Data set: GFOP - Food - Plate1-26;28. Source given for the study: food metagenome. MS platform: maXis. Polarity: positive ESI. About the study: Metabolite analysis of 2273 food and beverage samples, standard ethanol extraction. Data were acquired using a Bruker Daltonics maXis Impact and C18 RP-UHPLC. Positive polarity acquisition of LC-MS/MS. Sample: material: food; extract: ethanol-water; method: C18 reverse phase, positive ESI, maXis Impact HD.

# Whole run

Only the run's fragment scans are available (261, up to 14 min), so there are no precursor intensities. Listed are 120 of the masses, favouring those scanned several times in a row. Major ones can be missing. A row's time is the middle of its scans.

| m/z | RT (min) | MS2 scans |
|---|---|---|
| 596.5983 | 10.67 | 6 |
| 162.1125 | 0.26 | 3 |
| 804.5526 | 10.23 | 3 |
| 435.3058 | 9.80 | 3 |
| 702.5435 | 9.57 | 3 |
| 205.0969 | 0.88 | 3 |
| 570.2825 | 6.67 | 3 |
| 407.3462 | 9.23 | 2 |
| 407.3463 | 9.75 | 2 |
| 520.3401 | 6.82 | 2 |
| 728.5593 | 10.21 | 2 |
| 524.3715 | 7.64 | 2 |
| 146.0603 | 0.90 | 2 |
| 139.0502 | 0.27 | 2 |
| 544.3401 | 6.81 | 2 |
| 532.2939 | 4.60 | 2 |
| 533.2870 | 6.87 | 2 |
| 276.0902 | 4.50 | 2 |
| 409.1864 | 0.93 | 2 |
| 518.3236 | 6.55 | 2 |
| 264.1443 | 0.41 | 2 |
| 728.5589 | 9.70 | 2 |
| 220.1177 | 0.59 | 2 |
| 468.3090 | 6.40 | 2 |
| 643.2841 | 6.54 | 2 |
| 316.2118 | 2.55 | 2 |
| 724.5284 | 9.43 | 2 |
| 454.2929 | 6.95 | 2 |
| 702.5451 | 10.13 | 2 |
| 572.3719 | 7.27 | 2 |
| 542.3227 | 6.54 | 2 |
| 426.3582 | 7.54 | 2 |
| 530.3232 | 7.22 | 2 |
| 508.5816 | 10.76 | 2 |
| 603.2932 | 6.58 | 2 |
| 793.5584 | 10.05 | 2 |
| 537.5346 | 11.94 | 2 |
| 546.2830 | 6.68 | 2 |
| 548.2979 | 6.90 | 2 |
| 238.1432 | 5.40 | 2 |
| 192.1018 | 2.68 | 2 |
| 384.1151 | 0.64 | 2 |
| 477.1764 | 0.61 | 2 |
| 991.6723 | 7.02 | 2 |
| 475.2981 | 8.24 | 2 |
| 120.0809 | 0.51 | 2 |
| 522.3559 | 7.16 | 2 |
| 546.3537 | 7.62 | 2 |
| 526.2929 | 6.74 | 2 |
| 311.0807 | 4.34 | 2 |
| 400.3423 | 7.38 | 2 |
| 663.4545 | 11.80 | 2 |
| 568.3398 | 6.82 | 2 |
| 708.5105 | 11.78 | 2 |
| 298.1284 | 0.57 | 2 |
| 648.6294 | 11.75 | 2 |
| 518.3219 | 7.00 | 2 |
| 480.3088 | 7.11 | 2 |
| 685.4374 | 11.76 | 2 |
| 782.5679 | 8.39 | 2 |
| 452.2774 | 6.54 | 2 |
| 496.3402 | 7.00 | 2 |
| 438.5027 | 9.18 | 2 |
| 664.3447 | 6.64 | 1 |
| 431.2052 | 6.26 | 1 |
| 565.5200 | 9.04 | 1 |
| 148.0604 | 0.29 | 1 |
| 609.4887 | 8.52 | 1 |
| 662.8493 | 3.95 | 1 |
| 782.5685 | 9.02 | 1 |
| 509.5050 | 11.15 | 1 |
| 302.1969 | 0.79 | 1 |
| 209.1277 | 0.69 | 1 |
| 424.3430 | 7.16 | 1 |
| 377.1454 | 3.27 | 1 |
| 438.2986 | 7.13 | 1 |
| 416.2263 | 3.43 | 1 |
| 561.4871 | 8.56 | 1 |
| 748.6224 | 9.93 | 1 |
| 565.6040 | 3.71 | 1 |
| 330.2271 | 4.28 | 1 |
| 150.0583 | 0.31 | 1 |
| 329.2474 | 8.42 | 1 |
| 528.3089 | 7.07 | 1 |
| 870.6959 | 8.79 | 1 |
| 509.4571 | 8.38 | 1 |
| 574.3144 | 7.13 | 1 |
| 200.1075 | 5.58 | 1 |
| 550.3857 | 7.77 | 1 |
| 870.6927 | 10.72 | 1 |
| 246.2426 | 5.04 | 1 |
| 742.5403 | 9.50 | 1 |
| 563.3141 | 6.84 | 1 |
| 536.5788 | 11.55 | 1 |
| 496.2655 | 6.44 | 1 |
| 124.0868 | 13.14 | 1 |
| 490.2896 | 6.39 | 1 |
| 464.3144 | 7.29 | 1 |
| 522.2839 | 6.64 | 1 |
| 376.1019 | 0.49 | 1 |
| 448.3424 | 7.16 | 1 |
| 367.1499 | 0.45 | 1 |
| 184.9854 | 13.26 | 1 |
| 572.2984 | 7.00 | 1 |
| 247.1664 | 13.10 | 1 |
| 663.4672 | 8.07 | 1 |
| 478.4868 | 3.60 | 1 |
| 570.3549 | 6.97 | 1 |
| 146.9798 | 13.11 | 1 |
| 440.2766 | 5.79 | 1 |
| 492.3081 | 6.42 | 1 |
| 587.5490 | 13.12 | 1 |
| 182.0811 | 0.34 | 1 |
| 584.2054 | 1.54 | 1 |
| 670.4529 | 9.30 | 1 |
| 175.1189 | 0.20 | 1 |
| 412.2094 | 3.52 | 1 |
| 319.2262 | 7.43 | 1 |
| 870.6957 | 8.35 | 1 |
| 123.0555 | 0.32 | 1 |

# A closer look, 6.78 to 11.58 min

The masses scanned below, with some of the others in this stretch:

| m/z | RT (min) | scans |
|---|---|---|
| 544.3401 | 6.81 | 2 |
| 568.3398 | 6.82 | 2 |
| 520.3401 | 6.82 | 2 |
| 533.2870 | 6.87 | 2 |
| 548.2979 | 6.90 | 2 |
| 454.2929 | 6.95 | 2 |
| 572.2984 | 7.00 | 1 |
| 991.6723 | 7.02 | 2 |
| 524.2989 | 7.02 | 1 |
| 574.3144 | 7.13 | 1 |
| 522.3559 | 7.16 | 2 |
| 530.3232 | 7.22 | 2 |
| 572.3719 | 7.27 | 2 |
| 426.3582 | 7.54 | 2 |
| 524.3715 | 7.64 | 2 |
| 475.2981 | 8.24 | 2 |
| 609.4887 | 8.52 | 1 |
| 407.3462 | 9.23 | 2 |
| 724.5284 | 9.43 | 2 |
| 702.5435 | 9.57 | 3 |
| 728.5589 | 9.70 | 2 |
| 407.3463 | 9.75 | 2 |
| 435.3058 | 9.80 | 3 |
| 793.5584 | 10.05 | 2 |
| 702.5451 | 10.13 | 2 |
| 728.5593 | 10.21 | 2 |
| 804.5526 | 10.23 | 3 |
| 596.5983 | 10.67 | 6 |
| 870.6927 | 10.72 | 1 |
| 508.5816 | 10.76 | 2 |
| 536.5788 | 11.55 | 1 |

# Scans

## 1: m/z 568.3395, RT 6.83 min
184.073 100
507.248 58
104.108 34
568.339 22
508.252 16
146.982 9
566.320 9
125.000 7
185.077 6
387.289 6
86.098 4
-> Likely the lipid LPC 22:6 (C30H50NO7P, [M+H]+). Confidence 0.85.
Assigned peaks: m/z 568.339 precursor | m/z 387.289 C25H39O3+ | m/z 184.073 C5H15NO4P+ | m/z 125.000 C2H6O4P+ | m/z 104.108 C5H14NO+

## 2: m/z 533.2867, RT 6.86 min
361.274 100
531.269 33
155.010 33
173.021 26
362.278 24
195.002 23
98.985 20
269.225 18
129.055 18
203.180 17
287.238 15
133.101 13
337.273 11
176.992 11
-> Tentatively the lipid LPG 20:4 (C26H45O9P, [M+H]+). Confidence 0.59.
Assigned peaks: m/z 361.274 C23H37O3+ | m/z 287.238 C20H31O+ | m/z 203.180 C15H23+ | m/z 173.021 C3H10O6P+ | m/z 155.010 C3H8O5P+ | m/z 133.101 C10H13+ | m/z 129.055 C6H9O3+ | m/z 98.985 H4O4P+

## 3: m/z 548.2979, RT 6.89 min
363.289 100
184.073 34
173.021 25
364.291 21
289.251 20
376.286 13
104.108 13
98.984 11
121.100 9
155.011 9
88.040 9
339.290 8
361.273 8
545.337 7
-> Tentatively the lipid LPS 20:3 (C26H46NO9P, [M+H]+). Confidence 0.65.
Assigned peaks: m/z 376.286 C23H38NO3+ | m/z 363.289 C23H39O3+ | m/z 361.273 C23H37O3+ | m/z 339.290 C21H39O3+ | m/z 184.073 C5H15NO4P+ | m/z 173.021 C3H10O6P+ | m/z 155.011 C3H8O5P+ | m/z 104.108 C5H14NO+ | m/z 98.984 H4O4P+ | m/z 88.040 C3H6NO2+

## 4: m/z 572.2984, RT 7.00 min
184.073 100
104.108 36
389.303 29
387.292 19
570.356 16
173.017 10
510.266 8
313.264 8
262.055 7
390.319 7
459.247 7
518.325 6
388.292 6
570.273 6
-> Tentatively the lipid LPS 22:5 (C28H46NO9P, [M+H]+). This spectrum alone may not be enough to confirm it. Confidence 0.58.
Assigned peaks: m/z 184.073 C5H15NO4P+ | m/z 104.108 C5H14NO+

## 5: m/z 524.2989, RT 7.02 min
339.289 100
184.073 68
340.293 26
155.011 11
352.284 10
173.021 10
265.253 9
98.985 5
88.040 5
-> Tentatively the lipid LPS 18:1 (C24H46NO9P, [M+H]+). Confidence 0.65.
Assigned peaks: m/z 352.284 C21H38NO3+ | m/z 339.289 C21H39O3+ | m/z 265.253 C18H33O+ | m/z 184.073 C5H15NO4P+ | m/z 173.021 C3H10O6P+ | m/z 155.011 C3H8O5P+ | m/z 98.985 H4O4P+ | m/z 88.040 C3H6NO2+

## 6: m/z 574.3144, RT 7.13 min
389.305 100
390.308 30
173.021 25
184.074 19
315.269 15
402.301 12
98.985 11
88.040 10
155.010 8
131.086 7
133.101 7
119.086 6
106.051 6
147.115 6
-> Tentatively the lipid LPS 22:4 (C28H48NO9P, [M+H]+). Confidence 0.60.
Assigned peaks: m/z 402.301 C25H40NO3+ | m/z 389.305 C25H41O3+ | m/z 315.269 C22H35O+ | m/z 184.074 C5H15NO4P+ | m/z 173.021 C3H10O6P+ | m/z 155.010 C3H8O5P+ | m/z 133.101 C10H13+ | m/z 131.086 C10H11+ | m/z 119.086 C9H11+ | m/z 106.051 C3H8NO3+ | m/z 88.040 C3H6NO2+

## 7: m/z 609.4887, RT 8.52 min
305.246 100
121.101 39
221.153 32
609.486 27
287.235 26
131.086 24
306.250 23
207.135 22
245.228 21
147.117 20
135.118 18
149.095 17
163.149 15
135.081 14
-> Possibly a dimer of the ion at 305.246. Fragments with one fitting formula: 163.149 C12H19+, 147.117 C11H15+, 135.081 C9H11O+, 131.086 C10H11+. Formula: undetermined. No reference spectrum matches.

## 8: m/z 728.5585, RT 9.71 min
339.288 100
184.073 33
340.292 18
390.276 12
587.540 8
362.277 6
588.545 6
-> Ion formula C41H79NO7P+; adduct and structure open.

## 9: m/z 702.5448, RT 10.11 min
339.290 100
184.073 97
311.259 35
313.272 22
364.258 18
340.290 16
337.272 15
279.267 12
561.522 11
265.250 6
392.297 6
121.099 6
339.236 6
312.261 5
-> Ion formula C39H77NO7P+; adduct and structure open. Confidence 0.94. Likely class: Glycerophospholipids. A better scan would help confirm this.
Assigned peaks: m/z 339.290 C21H39O3+ | m/z 311.259 C19H35O3+ | m/z 184.073 C5H15NO4P+

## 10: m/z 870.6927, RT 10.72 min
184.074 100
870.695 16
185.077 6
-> Likely formula C50H96NO8P ([M+H]+, ion C50H97NO8P+). Confidence 0.84. Likely class: Glycerophospholipids.
Assigned peaks: m/z 870.695 precursor | m/z 184.074 C5H15NO4P+

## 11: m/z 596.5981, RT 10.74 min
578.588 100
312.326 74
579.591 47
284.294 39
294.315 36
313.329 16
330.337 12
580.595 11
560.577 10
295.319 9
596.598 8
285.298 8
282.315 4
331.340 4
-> Tentatively the lipid Cer 38:0;O2 (C38H77NO3, [M+H]+). Confidence 0.61.
Assigned peaks: m/z 596.598 precursor | m/z 578.588 C38H76NO2+ | m/z 560.577 C38H74NO+ | m/z 330.337 C20H44NO2+ | m/z 312.326 C20H42NO+ | m/z 294.315 C20H40N+ | m/z 284.294 C18H38NO+ | m/z 282.315 C19H40N+

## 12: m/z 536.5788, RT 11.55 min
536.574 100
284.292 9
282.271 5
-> Ion formula probably C36H74NO+. A better scan would help confirm this.

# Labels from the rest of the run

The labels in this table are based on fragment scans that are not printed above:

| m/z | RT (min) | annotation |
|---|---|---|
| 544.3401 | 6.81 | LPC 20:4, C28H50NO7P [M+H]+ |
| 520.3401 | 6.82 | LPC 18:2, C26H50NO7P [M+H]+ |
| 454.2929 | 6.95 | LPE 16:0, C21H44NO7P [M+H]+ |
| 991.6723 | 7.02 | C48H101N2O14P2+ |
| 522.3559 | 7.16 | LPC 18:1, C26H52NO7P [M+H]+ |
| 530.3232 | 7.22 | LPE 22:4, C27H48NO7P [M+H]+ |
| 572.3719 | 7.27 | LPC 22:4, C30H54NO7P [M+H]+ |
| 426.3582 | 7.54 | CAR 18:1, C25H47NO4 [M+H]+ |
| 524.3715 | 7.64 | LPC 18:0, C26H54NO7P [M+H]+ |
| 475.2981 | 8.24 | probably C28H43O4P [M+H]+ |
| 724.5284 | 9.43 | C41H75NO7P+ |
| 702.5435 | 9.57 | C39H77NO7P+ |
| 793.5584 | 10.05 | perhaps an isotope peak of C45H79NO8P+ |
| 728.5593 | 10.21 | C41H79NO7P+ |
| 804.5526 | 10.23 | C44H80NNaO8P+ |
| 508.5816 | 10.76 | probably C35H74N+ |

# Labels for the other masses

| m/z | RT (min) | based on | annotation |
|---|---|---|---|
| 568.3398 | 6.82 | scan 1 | likely LPC 22:6, C30H50NO7P [M+H]+ |
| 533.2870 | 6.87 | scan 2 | tentatively LPG 20:4, C26H45O9P [M+H]+ |
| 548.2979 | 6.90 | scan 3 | tentatively LPS 20:3, C26H46NO9P [M+H]+ |
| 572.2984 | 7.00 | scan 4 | tentatively LPS 22:5, C28H46NO9P [M+H]+ |
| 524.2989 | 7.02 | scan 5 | tentatively LPS 18:1, C24H46NO9P [M+H]+ |
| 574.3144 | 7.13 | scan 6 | tentatively LPS 22:4, C28H48NO9P [M+H]+ |
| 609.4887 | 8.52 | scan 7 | unknown |
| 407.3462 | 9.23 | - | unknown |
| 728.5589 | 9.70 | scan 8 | probably C41H79NO7P+ |
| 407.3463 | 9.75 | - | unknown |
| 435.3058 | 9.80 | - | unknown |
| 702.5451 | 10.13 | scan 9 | probably C39H77NO7P+ |
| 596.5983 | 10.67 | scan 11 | tentatively Cer 38:0;O2, C38H77NO3 [M+H]+ |
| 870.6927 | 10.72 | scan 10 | probably C50H96NO8P [M+H]+ |
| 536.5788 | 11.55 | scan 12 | tentatively C36H74NO+ |